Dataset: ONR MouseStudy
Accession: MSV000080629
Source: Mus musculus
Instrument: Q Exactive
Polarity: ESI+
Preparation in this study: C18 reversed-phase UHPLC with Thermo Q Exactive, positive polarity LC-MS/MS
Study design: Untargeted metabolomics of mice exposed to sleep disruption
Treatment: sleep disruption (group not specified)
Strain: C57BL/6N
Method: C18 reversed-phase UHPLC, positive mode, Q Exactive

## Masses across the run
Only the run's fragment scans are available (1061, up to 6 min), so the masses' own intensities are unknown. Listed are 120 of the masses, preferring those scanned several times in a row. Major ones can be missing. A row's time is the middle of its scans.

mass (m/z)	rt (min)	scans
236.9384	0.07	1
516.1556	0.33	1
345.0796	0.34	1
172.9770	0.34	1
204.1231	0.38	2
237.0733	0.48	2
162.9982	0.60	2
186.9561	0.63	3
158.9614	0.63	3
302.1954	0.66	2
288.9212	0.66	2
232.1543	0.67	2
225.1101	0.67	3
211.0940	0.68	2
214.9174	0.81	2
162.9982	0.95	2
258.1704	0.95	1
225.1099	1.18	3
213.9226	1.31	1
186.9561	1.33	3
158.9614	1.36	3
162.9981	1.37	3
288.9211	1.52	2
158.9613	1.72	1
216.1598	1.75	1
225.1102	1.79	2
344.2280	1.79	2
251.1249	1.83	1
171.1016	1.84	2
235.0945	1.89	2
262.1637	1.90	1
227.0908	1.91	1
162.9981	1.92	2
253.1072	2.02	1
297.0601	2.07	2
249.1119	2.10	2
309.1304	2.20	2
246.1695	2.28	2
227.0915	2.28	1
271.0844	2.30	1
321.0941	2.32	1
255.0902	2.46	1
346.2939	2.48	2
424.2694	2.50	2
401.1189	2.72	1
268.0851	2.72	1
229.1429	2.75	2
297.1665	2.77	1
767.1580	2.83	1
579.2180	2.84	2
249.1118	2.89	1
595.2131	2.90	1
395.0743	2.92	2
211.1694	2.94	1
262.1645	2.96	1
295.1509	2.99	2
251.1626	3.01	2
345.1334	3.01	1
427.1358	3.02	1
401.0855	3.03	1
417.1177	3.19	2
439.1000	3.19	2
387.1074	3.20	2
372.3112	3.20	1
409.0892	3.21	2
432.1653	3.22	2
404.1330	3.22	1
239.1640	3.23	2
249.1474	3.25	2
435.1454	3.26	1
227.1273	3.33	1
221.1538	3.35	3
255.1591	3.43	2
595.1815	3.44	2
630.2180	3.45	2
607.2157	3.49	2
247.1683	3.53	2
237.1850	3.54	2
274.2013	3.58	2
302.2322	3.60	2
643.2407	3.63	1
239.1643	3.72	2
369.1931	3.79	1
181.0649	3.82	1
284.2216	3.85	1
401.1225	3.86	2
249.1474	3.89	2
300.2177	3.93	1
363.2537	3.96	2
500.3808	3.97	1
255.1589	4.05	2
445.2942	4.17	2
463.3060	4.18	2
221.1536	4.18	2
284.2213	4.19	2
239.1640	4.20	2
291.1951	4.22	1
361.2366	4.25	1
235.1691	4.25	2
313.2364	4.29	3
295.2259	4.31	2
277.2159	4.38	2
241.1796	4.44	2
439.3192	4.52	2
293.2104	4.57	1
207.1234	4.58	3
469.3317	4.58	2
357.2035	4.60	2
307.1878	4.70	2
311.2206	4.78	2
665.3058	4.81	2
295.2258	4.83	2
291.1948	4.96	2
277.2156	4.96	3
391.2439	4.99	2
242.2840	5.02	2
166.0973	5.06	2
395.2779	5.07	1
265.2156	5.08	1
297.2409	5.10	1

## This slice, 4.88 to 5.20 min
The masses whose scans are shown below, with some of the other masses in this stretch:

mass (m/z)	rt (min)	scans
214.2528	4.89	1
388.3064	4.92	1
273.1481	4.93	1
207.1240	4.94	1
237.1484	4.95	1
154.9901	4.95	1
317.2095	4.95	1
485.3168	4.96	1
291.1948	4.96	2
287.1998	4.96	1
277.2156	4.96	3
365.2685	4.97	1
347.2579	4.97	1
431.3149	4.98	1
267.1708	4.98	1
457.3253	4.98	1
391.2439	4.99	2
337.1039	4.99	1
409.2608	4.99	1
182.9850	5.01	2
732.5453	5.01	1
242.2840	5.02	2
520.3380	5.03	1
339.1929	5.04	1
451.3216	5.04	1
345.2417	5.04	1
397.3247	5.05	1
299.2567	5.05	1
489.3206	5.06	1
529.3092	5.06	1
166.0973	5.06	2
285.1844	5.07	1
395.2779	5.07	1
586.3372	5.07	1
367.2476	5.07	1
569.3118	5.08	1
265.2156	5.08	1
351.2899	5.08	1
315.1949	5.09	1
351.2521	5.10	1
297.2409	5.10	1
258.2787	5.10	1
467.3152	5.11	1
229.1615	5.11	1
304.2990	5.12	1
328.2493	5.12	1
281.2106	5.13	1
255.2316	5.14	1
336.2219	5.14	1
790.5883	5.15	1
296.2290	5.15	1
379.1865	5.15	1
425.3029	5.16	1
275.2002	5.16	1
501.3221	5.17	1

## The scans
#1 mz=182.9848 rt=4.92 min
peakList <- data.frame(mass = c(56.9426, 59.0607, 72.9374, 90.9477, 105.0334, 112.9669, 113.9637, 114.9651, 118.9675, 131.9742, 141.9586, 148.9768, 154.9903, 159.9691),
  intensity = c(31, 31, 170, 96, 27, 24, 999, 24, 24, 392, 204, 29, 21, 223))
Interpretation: Likely inorganic or metal-containing ion. Confidence 0.80.

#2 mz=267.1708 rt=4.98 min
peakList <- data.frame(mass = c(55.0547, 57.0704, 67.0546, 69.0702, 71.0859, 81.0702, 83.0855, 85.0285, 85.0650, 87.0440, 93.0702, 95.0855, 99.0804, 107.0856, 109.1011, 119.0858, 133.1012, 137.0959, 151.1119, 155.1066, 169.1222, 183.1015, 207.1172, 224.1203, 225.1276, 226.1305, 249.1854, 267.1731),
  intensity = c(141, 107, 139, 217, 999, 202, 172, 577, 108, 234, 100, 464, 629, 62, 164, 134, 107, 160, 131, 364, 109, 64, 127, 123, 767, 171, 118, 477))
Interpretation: Fragments with one fitting formula: 133.1012 C10H13+, 119.0858 C9H11+, 109.1011 C8H13+, 107.0856 C8H11+, 95.0855 C7H11+, 93.0702 C7H9+, 87.0440 C4H7O2+, 85.0285 C4H5O2+, 83.0855 C6H11+, 81.0702 C6H9+, 71.0859 C5H11+, 69.0702 C5H9+, 67.0546 C5H7+, 57.0704 C4H9+, 55.0547 C4H7+. No formula scored well. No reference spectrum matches.

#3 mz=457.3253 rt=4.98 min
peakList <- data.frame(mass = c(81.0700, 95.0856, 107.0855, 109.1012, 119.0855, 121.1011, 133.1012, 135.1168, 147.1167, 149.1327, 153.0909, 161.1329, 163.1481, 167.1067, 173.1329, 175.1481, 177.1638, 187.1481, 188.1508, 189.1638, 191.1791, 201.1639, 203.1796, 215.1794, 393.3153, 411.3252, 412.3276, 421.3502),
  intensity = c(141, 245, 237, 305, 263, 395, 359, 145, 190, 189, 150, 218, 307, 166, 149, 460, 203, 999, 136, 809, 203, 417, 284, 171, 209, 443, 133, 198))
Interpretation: Neutral losses: HCl to 421.3502. Fragments with one fitting formula: 173.1329 C13H17+, 163.1481 C12H19+, 161.1329 C12H17+, 149.1327 C11H17+, 147.1167 C11H15+, 135.1168 C10H15+, 133.1012 C10H13+, 121.1011 C9H13+, 119.0855 C9H11+, 109.1012 C8H13+, 107.0855 C8H11+, 95.0856 C7H11+, 81.0700 C6H9+. No formula scored well. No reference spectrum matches.

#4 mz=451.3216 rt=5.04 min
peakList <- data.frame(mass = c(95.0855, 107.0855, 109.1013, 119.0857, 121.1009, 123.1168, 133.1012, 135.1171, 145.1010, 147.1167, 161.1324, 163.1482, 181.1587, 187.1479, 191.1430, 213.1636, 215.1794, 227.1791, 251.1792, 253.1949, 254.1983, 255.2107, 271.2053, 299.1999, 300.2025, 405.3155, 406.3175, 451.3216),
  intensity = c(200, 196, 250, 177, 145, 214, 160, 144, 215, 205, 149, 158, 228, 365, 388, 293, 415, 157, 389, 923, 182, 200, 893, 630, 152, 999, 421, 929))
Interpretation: Ion formula C30H43O3+; adduct and structure open. Confidence 1.00. Class: Prenol lipids.
Peak formulas, by exact mass:
- 95.0855 C7H11+
- 107.0855 C8H11+
- 109.1013 C8H13+
- 119.0857 C9H11+
- 121.1009 C9H13+
- 123.1168 C9H15+
- 133.1012 C10H13+
- 135.1171 C10H15+
- 145.1010 C11H13+
- 147.1167 C11H15+
- 161.1324 C12H17+
- 163.1482 C12H19+
- 181.1587 C12H21O+
- 187.1479 C14H19+
- 191.1430 C13H19O+
- 213.1636 C16H21+
- 215.1794 C16H23+
- 227.1791 C17H23+
- 251.1792 C19H23+
- 253.1949 C19H25+ loss of C11H18O3
- 255.2107 C19H27+ loss of C11H16O3
- 271.2053 C19H27O+ loss of C11H16O2
- 299.1999 C20H27O2+ loss of C10H16O
- 405.3155 C29H41O+ loss of CH2O2
- 451.3216 C30H43O3+ precursor

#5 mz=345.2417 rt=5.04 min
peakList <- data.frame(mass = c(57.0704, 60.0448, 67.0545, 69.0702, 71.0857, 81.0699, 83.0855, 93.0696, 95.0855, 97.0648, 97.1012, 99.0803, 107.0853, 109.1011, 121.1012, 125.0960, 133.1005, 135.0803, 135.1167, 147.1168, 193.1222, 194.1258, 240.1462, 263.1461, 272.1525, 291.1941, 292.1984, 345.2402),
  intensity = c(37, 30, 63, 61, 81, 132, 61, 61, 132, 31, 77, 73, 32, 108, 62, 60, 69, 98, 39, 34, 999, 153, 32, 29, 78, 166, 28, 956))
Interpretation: Ion formula C22H33O3+; adduct and structure open. Confidence 0.98.
Peak formulas, by exact mass:
- 67.0545 C5H7+
- 69.0702 C5H9+
- 71.0857 C5H11+
- 81.0699 C6H9+
- 83.0855 C6H11+
- 93.0696 C7H9+
- 95.0855 C7H11+
- 97.1012 C7H13+
- 99.0803 C6H11O+
- 109.1011 C8H13+
- 121.1012 C9H13+
- 125.0960 C8H13O+
- 133.1005 C10H13+
- 135.0803 C9H11O+
- 193.1222 C12H17O2+ loss of C10H16O
- 291.1941 C18H27O3+ loss of C4H6
- 345.2402 C22H33O3+ precursor

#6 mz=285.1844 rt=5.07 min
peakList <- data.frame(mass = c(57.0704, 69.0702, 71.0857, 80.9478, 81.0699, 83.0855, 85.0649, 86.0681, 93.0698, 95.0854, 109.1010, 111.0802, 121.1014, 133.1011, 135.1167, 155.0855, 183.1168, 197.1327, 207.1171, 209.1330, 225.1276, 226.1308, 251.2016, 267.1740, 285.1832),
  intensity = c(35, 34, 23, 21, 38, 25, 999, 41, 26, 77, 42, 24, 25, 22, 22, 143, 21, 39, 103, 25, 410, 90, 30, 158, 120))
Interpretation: Ion formula C19H25O2+; adduct and structure open. Confidence 1.00.
Peak formulas, by exact mass:
- 85.0649 C5H9O+
- 95.0854 C7H11+ loss of C12H14O2
- 109.1010 C8H13+ loss of C11H12O2
- 155.0855 C12H11+ loss of C7H14O2
- 207.1171 C16H15+
- 225.1276 C16H17O+ loss of C3H8O
- 267.1740 C19H23O+ loss of H2O
- 285.1832 C19H25O2+ precursor

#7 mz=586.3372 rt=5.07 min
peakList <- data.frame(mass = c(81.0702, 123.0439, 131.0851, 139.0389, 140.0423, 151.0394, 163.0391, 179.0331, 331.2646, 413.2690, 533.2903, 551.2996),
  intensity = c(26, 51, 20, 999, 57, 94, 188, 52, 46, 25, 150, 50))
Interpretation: Ion formula probably C33H48NO8+. Another ion of the same compound would help confirm this. Confidence 0.79.
Peak formulas, by exact mass:
- 123.0439 C7H7O2+
- 139.0389 C7H7O3+
- 151.0394 C8H7O3+
- 163.0391 C9H7O3+
- 179.0331 C9H7O4+
- 331.2646 C22H35O2+
- 533.2903 C33H41O6+ loss of 2 H2O + NH3
- 551.2996 C33H43O7+ loss of H2O + NH3

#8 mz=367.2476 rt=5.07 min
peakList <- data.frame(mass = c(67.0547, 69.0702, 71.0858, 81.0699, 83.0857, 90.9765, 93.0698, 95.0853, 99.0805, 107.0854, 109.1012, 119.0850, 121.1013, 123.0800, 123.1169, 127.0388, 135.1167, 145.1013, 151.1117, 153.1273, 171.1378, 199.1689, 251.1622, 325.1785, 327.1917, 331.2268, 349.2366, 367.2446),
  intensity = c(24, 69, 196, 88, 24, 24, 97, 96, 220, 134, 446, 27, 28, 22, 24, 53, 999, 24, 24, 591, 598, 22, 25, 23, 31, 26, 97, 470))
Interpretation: Ion formula probably C21H35O5+. Confidence 0.84.
Peak formulas, by exact mass:
- 69.0702 C5H9+
- 71.0858 C5H11+
- 81.0699 C6H9+
- 93.0698 C7H9+
- 95.0853 C7H11+
- 99.0805 C6H11O+
- 107.0854 C8H11+
- 109.1012 C8H13+
- 127.0388 C6H7O3+
- 135.1167 C10H15+
- 153.1273 C10H17O+
- 171.1378 C10H19O2+ loss of C11H16O3
- 349.2366 C21H33O4+ loss of H2O
- 367.2446 C21H35O5+ precursor

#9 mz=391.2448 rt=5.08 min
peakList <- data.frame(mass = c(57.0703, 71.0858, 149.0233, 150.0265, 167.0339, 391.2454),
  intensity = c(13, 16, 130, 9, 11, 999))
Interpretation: C21H36NaO5+; most likely C21H36O5 as [M+Na]+. No structure assigned. A better scan would help confirm this. Confidence 0.84.
Peak formulas, by exact mass:
- 57.0703 C4H9+
- 71.0858 C5H11+
- 149.0233 C8H5O3+
- 167.0339 C8H7O4+
- 391.2454 C21H36NaO5+ precursor

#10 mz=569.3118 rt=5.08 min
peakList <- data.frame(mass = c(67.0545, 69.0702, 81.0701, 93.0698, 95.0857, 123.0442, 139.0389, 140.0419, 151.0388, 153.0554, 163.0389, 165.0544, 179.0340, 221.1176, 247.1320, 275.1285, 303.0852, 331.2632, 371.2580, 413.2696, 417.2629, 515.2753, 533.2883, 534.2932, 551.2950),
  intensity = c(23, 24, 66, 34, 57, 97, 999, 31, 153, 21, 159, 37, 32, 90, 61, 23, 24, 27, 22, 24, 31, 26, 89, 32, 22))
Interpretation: Ion formula probably C33H45O8+. Confidence 0.86.
Peak formulas, by exact mass:
- 81.0701 C6H9+
- 95.0857 C7H11+
- 123.0442 C7H7O2+
- 139.0389 C7H7O3+
- 151.0388 C8H7O3+
- 163.0389 C9H7O3+
- 221.1176 C13H17O3+
- 247.1320 C15H19O3+
- 533.2883 C33H41O6+ loss of 2 H2O

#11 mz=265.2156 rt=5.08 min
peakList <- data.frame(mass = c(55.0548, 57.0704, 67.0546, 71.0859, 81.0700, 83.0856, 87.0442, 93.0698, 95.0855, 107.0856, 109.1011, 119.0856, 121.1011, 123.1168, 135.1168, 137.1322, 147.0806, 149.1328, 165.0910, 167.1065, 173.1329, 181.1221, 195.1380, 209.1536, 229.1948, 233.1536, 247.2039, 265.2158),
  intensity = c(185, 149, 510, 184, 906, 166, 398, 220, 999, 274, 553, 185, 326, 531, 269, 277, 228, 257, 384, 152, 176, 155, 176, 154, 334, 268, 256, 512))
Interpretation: Ion formula C17H29O2+; adduct and structure open. Confidence 1.00.
Peak formulas, by exact mass:
- 55.0548 C4H7+
- 57.0704 C4H9+
- 67.0546 C5H7+ loss of C12H22O2
- 71.0859 C5H11+ loss of C12H18O2
- 81.0700 C6H9+ loss of C11H20O2
- 83.0856 C6H11+ loss of C11H18O2
- 87.0442 C4H7O2+ loss of C13H22
- 93.0698 C7H9+ loss of C10H20O2
- 95.0855 C7H11+ loss of C10H18O2
- 107.0856 C8H11+ loss of C9H18O2
- 109.1011 C8H13+ loss of C9H16O2
- 119.0856 C9H11+ loss of C8H18O2
- 121.1011 C9H13+ loss of C8H16O2
- 123.1168 C9H15+ loss of C8H14O2
- 135.1168 C10H15+ loss of C7H14O2
- 137.1322 C10H17+ loss of C7H12O2
- 149.1328 C11H17+ loss of C6H12O2
- 165.0910 C10H13O2+ loss of C7H16
- 167.1065 C10H15O2+ loss of C7H14
- 181.1221 C11H17O2+ loss of C6H12
- 195.1380 C12H19O2+ loss of C5H10
- 209.1536 C13H21O2+ loss of C4H8
- 229.1948 C17H25+ loss of 2 H2O
- 265.2158 C17H29O2+ precursor

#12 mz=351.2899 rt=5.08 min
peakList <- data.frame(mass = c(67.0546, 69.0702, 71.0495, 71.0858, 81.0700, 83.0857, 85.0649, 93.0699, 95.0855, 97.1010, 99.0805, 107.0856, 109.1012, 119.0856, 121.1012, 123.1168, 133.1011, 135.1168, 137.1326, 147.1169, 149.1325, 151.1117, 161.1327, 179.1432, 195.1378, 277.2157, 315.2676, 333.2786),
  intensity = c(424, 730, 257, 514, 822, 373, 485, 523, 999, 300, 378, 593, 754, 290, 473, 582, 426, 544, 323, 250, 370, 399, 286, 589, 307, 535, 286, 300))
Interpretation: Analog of FA 18:2;O; mass difference +54.0470, +C4H6. Ion C22H39O3+, neutral C22H38O3. The link is tentative.
Peak formulas, by exact mass:
- 67.0546 C5H7+
- 69.0702 C5H9+
- 71.0495 C4H7O+
- 71.0858 C5H11+
- 81.0700 C6H9+
- 83.0857 C6H11+
- 85.0649 C5H9O+
- 93.0699 C7H9+
- 95.0855 C7H11+
- 97.1010 C7H13+
- 99.0805 C6H11O+
- 107.0856 C8H11+
- 109.1012 C8H13+
- 119.0856 C9H11+
- 121.1012 C9H13+
- 123.1168 C9H15+
- 133.1011 C10H13+
- 135.1168 C10H15+
- 137.1326 C10H17+
- 147.1169 C11H15+
- 149.1325 C11H17+
- 151.1117 C10H15O+
- 161.1327 C12H17+ loss of C10H22O3
- 179.1432 C12H19O+ loss of C10H20O2
- 315.2676 C22H35O+ loss of 2 H2O
- 333.2786 C22H37O2+ loss of H2O

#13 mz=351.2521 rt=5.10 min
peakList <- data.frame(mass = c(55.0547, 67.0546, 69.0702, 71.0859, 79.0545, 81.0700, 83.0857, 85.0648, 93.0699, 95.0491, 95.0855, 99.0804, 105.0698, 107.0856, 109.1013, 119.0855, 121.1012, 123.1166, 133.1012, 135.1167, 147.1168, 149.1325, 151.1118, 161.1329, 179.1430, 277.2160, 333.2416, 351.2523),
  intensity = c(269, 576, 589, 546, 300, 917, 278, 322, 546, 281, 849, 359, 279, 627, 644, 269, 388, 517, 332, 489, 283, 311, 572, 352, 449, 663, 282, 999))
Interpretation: Ion formula probably C21H35O4+. Confidence 0.80.
Peak formulas, by exact mass:
- 55.0547 C4H7+
- 67.0546 C5H7+
- 69.0702 C5H9+
- 71.0859 C5H11+
- 79.0545 C6H7+
- 81.0700 C6H9+
- 83.0857 C6H11+
- 85.0648 C5H9O+
- 93.0699 C7H9+
- 95.0491 C6H7O+
- 95.0855 C7H11+
- 99.0804 C6H11O+
- 105.0698 C8H9+
- 107.0856 C8H11+
- 109.1013 C8H13+
- 119.0855 C9H11+
- 121.1012 C9H13+
- 123.1166 C9H15+
- 133.1012 C10H13+
- 135.1167 C10H15+
- 147.1168 C11H15+
- 149.1325 C11H17+
- 151.1118 C10H15O+
- 161.1329 C12H17+ loss of C9H18O4
- 179.1430 C12H19O+ loss of C9H16O3
- 277.2160 C18H29O2+ loss of C3H6O2
- 333.2416 C21H33O3+ loss of H2O
- 351.2523 C21H35O4+ precursor

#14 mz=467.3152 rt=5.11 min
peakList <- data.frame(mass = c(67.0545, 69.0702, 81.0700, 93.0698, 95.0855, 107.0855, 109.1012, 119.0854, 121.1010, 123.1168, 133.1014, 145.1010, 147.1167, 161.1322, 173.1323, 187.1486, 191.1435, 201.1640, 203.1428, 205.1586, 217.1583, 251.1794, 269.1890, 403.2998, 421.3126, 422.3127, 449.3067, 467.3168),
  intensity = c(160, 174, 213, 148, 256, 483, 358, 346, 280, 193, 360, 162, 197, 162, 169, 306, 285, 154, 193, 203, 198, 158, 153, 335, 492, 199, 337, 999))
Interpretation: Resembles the [M+H-H2O]+ spectrum of enoxolone (CC1(C(=O)O)CCC2(C)CCC3(C)C(=CC(=O)C4C5(C)CCC(O)C(C)(C)C5CCC43C)C2C1, m/z 453.3363); the precursor differs by +O -H2. Ion formula C30H43O4+. The formula is firmer than the structure.
Peak formulas, by exact mass:
- 67.0545 C5H7+
- 69.0702 C5H9+
- 81.0700 C6H9+
- 93.0698 C7H9+
- 95.0855 C7H11+
- 107.0855 C8H11+
- 109.1012 C8H13+
- 119.0854 C9H11+
- 121.1010 C9H13+
- 123.1168 C9H15+
- 133.1014 C10H13+
- 145.1010 C11H13+
- 147.1167 C11H15+
- 161.1322 C12H17+
- 173.1323 C13H17+
- 187.1486 C14H19+
- 201.1640 C15H21+
- 203.1428 C14H19O+
- 217.1583 C15H21O+
- 421.3126 C29H41O2+ loss of CH2O2
- 449.3067 C30H41O3+ loss of H2O
- 467.3168 C30H43O4+ precursor

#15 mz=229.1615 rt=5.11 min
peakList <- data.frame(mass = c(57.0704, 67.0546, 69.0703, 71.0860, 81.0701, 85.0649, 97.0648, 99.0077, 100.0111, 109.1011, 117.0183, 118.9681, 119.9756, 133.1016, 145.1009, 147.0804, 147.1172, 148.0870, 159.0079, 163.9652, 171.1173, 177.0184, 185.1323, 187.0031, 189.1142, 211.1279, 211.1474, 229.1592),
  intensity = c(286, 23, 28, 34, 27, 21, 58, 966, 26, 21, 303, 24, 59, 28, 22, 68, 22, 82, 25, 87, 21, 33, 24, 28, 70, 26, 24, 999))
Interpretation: Fragments with one fitting formula: 57.0704 C4H9+. No formula scored well. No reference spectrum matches.

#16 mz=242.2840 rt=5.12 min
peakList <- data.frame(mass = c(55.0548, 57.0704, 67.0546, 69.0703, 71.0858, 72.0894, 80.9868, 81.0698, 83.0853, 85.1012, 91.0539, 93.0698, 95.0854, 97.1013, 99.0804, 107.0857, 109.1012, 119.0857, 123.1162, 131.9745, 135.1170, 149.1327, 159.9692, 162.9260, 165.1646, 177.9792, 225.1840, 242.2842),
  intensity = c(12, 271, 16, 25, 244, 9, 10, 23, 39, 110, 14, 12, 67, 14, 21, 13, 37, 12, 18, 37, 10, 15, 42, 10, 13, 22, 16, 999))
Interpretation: Ion formula C16H36N+; adduct and structure open. Confidence 1.00. Class: Organonitrogen compounds.
Peak formulas, by exact mass:
- 55.0548 C4H7+
- 57.0704 C4H9+ loss of C12H27N
- 69.0703 C5H9+
- 71.0858 C5H11+ loss of C11H25N
- 83.0853 C6H11+
- 85.1012 C6H13+ loss of C10H23N
- 97.1013 C7H13+
- 242.2842 C16H36N+ precursor

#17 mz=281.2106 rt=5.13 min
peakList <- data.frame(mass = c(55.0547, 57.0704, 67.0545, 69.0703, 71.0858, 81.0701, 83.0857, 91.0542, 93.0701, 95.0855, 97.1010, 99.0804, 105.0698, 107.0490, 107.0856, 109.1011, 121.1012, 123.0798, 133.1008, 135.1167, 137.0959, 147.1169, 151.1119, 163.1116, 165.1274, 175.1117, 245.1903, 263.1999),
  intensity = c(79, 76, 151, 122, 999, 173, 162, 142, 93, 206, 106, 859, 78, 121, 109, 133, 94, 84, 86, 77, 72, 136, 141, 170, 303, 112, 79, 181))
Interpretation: A weak lead: FA 17:3;O, C17H28O3, [M+H]+. Confidence 0.62.
Peak formulas, by exact mass:
- 55.0547 C4H7+
- 57.0704 C4H9+
- 67.0545 C5H7+
- 69.0703 C5H9+
- 71.0858 C5H11+
- 81.0701 C6H9+
- 83.0857 C6H11+ loss of C11H18O3
- 91.0542 C7H7+ loss of C10H22O3
- 93.0701 C7H9+ loss of C10H20O3
- 95.0855 C7H11+ loss of C10H18O3
- 97.1010 C7H13+ loss of C10H16O3
- 99.0804 C6H11O+ loss of C11H18O2
- 105.0698 C8H9+ loss of C9H20O3
- 107.0490 C7H7O+ loss of C10H22O2
- 107.0856 C8H11+ loss of C9H18O3
- 109.1011 C8H13+ loss of C9H16O3
- 121.1012 C9H13+ loss of C8H16O3
- 123.0798 C8H11O+ loss of C9H18O2
- 133.1008 C10H13+ loss of C7H16O3
- 135.1167 C10H15+ loss of C7H14O3
- 137.0959 C9H13O+ loss of C8H16O2
- 147.1169 C11H15+ loss of C6H14O3
- 151.1119 C10H15O+ loss of C7H14O2
- 163.1116 C11H15O+ loss of C6H14O2
- 165.1274 C11H17O+ loss of C6H12O2
- 245.1903 C17H25O+ loss of 2 H2O
- 263.1999 C17H27O2+ loss of H2O

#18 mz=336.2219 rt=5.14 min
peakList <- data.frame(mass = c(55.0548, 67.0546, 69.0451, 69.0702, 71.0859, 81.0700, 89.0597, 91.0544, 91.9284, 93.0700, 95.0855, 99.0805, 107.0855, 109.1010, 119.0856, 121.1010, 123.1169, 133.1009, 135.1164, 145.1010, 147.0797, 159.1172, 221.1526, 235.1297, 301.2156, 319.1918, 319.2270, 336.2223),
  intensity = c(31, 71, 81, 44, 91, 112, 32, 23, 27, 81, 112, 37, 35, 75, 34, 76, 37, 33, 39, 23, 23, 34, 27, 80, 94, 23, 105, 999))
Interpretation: Fragments with one fitting formula: 159.1172 C12H15+, 145.1010 C11H13+, 135.1164 C10H15+, 133.1009 C10H13+, 123.1169 C9H15+, 121.1010 C9H13+, 119.0856 C9H11+, 109.1010 C8H13+, 107.0855 C8H11+, 95.0855 C7H11+, 93.0700 C7H9+, 91.0544 C7H7+, 89.0597 C4H9O2+, 81.0700 C6H9+, 71.0859 C5H11+, 69.0702 C5H9+, 69.0451 C3H5N2+, 67.0546 C5H7+, 55.0548 C4H7+. No formula scored well. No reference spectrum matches.

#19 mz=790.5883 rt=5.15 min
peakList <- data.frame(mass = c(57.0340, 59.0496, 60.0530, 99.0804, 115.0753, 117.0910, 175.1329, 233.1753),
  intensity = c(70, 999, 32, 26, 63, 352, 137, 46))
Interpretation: [M+NH4]+ of C39H80O14, probably CC(O)COC(C)COC(C)COC(C)COC(C)COC(C)COC(C)COC(C)COC(C)COC(C)COC(C)COC(C)COC(C)CO. Confidence 0.77. Class: Organooxygen compounds.
Candidates for C39H80O14 [M+NH4]+, with the chance of each:
- CC(O)COC(C)COC(C)COC(C)COC(C)COC(C)COC(C)COC(C)COC(C)COC(C)COC(C)COC(C)COC(C)CO 0.77
- other 0.23
Peak formulas, by exact mass:
- 57.0340 C3H5O+
- 59.0496 C3H7O+
- 115.0753 C6H11O2+
- 117.0910 C6H13O2+
- 175.1329 C9H19O3+
- 233.1753 C12H25O4+

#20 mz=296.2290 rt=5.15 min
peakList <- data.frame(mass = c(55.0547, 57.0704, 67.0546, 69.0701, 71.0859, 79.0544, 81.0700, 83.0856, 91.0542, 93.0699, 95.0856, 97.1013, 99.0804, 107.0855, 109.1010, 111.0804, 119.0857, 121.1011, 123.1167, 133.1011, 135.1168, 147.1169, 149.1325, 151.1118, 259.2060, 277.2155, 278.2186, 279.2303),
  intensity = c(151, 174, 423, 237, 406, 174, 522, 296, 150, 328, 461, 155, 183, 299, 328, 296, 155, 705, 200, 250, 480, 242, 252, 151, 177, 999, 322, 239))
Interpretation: Ion formula C18H31O3+; adduct and structure open. The selected precursor is its M+1 isotope peak. Confidence 0.90.

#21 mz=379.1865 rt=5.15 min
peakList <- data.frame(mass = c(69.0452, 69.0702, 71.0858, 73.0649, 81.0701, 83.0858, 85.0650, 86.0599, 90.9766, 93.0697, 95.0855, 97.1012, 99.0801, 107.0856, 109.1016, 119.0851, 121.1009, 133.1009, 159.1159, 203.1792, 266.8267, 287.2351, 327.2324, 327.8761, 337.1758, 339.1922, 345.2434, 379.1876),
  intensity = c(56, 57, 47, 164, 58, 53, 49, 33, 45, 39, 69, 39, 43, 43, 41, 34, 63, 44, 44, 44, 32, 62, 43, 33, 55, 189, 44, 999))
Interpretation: Ion formula probably C22H28NaO4+. A better scan would help confirm this. Confidence 0.80.
Peak formulas, by exact mass:
- 69.0702 C5H9+
- 71.0858 C5H11+
- 73.0649 C4H9O+
- 81.0701 C6H9+
- 83.0858 C6H11+
- 85.0650 C5H9O+
- 93.0697 C7H9+
- 95.0855 C7H11+
- 97.1012 C7H13+
- 99.0801 C6H11O+
- 107.0856 C8H11+
- 109.1016 C8H13+
- 119.0851 C9H11+
- 121.1009 C9H13+
- 133.1009 C10H13+
- 159.1159 C12H15+
- 203.1792 C15H23+ loss of C7H5NaO4
- 337.1758 C20H26NaO3+ loss of C2H2O
- 379.1876 C22H28NaO4+ precursor

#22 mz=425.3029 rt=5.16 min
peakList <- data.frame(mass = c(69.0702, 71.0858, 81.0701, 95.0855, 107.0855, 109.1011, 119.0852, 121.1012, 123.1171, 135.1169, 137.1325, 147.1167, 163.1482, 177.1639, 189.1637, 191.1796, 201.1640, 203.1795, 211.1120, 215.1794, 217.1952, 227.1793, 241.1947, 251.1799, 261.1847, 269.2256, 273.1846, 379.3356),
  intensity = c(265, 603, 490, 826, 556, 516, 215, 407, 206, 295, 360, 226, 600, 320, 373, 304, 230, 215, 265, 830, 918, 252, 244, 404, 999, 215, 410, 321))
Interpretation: Ion formula probably C26H42NaO3+. Confidence 0.57.
Peak formulas, by exact mass:
- 69.0702 C5H9+
- 71.0858 C5H11+
- 81.0701 C6H9+
- 95.0855 C7H11+
- 107.0855 C8H11+
- 109.1011 C8H13+
- 119.0852 C9H11+
- 121.1012 C9H13+
- 123.1171 C9H15+
- 135.1169 C10H15+
- 137.1325 C10H17+
- 147.1167 C11H15+
- 163.1482 C12H19+
- 177.1639 C13H21+
- 189.1637 C14H21+
- 191.1796 C14H23+
- 201.1640 C15H21+
- 203.1795 C15H23+
- 211.1120 C15H15O+
- 215.1794 C16H23+
- 217.1952 C16H25+
- 227.1793 C17H23+ loss of C9H19NaO3
- 241.1947 C18H25+ loss of C8H17NaO3
- 261.1847 C17H25O2+ loss of C9H17NaO
- 273.1846 C18H25O2+ loss of C8H17NaO

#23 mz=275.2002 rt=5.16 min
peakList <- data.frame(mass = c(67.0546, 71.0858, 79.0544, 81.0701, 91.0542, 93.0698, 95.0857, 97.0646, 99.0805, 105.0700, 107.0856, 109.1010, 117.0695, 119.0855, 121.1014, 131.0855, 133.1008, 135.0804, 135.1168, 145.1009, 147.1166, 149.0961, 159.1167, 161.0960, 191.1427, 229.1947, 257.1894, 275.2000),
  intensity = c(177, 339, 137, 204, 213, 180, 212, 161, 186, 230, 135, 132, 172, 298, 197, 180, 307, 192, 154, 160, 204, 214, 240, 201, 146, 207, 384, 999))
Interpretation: Ion formula C18H27O2+; adduct and structure open. Confidence 1.00. Class: Fatty Acyls.
Peak formulas, by exact mass:
- 67.0546 C5H7+
- 71.0858 C5H11+
- 79.0544 C6H7+ loss of C12H20O2
- 81.0701 C6H9+ loss of C12H18O2
- 91.0542 C7H7+ loss of C11H20O2
- 93.0698 C7H9+ loss of C11H18O2
- 95.0857 C7H11+ loss of C11H16O2
- 97.0646 C6H9O+ loss of C12H18O
- 99.0805 C6H11O+ loss of C12H16O
- 105.0700 C8H9+ loss of C10H18O2
- 107.0856 C8H11+ loss of C10H16O2
- 109.1010 C8H13+ loss of C10H14O2
- 117.0695 C9H9+ loss of C9H18O2
- 119.0855 C9H11+ loss of C9H16O2
- 121.1014 C9H13+ loss of C9H14O2
- 131.0855 C10H11+ loss of C8H16O2
- 133.1008 C10H13+ loss of C8H14O2
- 135.0804 C9H11O+ loss of C9H16O
- 135.1168 C10H15+ loss of C8H12O2
- 145.1009 C11H13+ loss of C7H14O2
- 147.1166 C11H15+ loss of C7H12O2
- 149.0961 C10H13O+ loss of C8H14O
- 159.1167 C12H15+ loss of C6H12O2
- 161.0960 C11H13O+ loss of C7H14O
- 191.1427 C13H19O+ loss of C5H8O
- 229.1947 C17H25+ loss of CH2O2
- 257.1894 C18H25O+ loss of H2O
- 275.2000 C18H27O2+ precursor

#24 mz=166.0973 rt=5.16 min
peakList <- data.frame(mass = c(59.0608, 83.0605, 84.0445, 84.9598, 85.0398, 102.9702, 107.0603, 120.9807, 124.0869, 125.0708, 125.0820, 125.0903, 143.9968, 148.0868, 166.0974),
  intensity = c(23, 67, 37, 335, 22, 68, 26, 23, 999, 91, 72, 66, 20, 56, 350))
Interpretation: C8H12N3O+; most likely C8H11N3O as [M+H]+. No structure assigned. Confidence 0.87.
Candidates for C8H11N3O [M+H]+, with the chance of each:
- N-(2,4-diaminophenyl)acetamide, CC(=O)Nc1ccc(N)cc1N 0.08
- CC(=O)Nc1cnc(C)nc1C (in silico) 0.05
- N-(2,5-dimethylpyrimidin-4-yl)acetamide, CC(=O)Nc1nc(C)ncc1C (in silico) 0.03
- other 0.84
Peak formulas, by exact mass:
- 83.0605 C4H7N2+ loss of C4H5NO
- 124.0869 C6H10N3+ loss of C2H2O
- 125.0708 C6H9N2O+ loss of C2H3N
- 148.0868 C8H10N3+ loss of H2O
- 166.0974 C8H12N3O+ precursor

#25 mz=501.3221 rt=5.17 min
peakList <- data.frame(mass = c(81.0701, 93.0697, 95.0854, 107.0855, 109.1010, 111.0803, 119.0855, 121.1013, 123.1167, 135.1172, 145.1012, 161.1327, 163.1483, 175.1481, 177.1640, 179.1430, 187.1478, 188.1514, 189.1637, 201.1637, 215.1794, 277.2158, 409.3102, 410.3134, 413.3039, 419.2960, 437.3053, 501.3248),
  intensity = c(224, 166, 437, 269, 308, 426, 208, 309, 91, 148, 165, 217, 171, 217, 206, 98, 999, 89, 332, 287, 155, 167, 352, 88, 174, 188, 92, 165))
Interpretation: C30H45O6+; most likely C30H44O6 as [M+H]+. No structure assigned. Confidence 0.85. Class: Prenol lipids.
Peak formulas, by exact mass:
- 81.0701 C6H9+
- 93.0697 C7H9+
- 95.0854 C7H11+
- 107.0855 C8H11+
- 109.1010 C8H13+
- 111.0803 C7H11O+
- 119.0855 C9H11+
- 121.1013 C9H13+
- 123.1167 C9H15+
- 135.1172 C10H15+
- 145.1012 C11H13+
- 161.1327 C12H17+
- 163.1483 C12H19+
- 175.1481 C13H19+
- 177.1640 C13H21+
- 179.1430 C12H19O+
- 187.1478 C14H19+
- 189.1637 C14H21+
- 201.1637 C15H21+
- 215.1794 C16H23+
- 277.2158 C18H29O2+
- 409.3102 C28H41O2+ loss of C2H4O4
- 413.3039 C27H41O3+ loss of C3H4O3
- 419.2960 C29H39O2+
- 437.3053 C29H41O3+ loss of CH2O2 + H2O
- 501.3248 C30H45O6+ precursor

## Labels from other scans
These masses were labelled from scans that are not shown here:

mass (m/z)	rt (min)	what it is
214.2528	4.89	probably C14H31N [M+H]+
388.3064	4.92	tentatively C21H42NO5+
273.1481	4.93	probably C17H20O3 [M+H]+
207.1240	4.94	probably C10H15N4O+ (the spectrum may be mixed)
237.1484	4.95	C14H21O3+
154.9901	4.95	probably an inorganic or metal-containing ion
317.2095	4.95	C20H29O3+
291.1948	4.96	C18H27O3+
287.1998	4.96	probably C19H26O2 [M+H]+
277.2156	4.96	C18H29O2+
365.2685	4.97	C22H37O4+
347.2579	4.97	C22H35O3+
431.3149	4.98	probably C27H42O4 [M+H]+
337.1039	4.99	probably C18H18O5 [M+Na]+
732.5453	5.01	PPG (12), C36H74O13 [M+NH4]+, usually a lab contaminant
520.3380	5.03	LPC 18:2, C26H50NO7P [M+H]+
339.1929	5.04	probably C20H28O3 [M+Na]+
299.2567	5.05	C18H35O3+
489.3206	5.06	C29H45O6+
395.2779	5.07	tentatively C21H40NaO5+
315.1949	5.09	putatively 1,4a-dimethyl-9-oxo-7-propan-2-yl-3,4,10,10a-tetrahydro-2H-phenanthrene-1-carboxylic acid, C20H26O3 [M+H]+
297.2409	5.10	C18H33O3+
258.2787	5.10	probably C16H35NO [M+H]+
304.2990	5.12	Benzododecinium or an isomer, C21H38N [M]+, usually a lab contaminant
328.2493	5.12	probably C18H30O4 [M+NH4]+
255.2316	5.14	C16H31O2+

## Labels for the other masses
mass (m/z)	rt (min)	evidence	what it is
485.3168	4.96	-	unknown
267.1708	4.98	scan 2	unknown
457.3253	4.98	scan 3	unknown
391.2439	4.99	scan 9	probably C21H36O5 [M+Na]+
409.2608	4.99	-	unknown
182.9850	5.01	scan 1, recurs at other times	probably an inorganic or metal-containing ion (perhaps background, or a peak's tail)
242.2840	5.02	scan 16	C16H36N+
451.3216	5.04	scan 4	C30H43O3+
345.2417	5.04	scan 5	C22H33O3+
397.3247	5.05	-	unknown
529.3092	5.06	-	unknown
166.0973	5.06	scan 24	probably C8H11N3O [M+H]+
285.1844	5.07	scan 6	C19H25O2+
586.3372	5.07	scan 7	tentatively C33H48NO8+
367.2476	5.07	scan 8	tentatively C21H35O5+
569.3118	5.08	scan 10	tentatively C33H45O8+
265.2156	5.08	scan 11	C17H29O2+
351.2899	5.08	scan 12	C22H39O3+
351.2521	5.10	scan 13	tentatively C21H35O4+
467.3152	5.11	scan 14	C30H43O4+
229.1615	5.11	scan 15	unknown
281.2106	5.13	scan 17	tentatively FA 17:3;O, C17H28O3 [M+H]+
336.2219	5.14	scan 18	unknown
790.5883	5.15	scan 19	likely CC(O)COC(C)COC(C)COC(C)COC(C)COC(C)COC(C)COC(C)COC(C)COC(C)COC(C)COC(C)COC(C)CO, C39H80O14 [M+NH4]+, usually a lab contaminant
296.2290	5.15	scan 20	perhaps an isotope peak of C18H31O3+
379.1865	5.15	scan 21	tentatively C22H28NaO4+
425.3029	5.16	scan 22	tentatively C26H42NaO3+
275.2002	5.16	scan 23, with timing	probably [M+H-2H2O]+ of the molecule that gives 328.2493 (C18H30O4)
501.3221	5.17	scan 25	probably C30H44O6 [M+H]+

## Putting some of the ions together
- At 5.12 min, 2 masses probably come from one molecule, C18H30O4: 328.2493 [M+NH4]+ and 275.2002 [M+H-2H2O]+.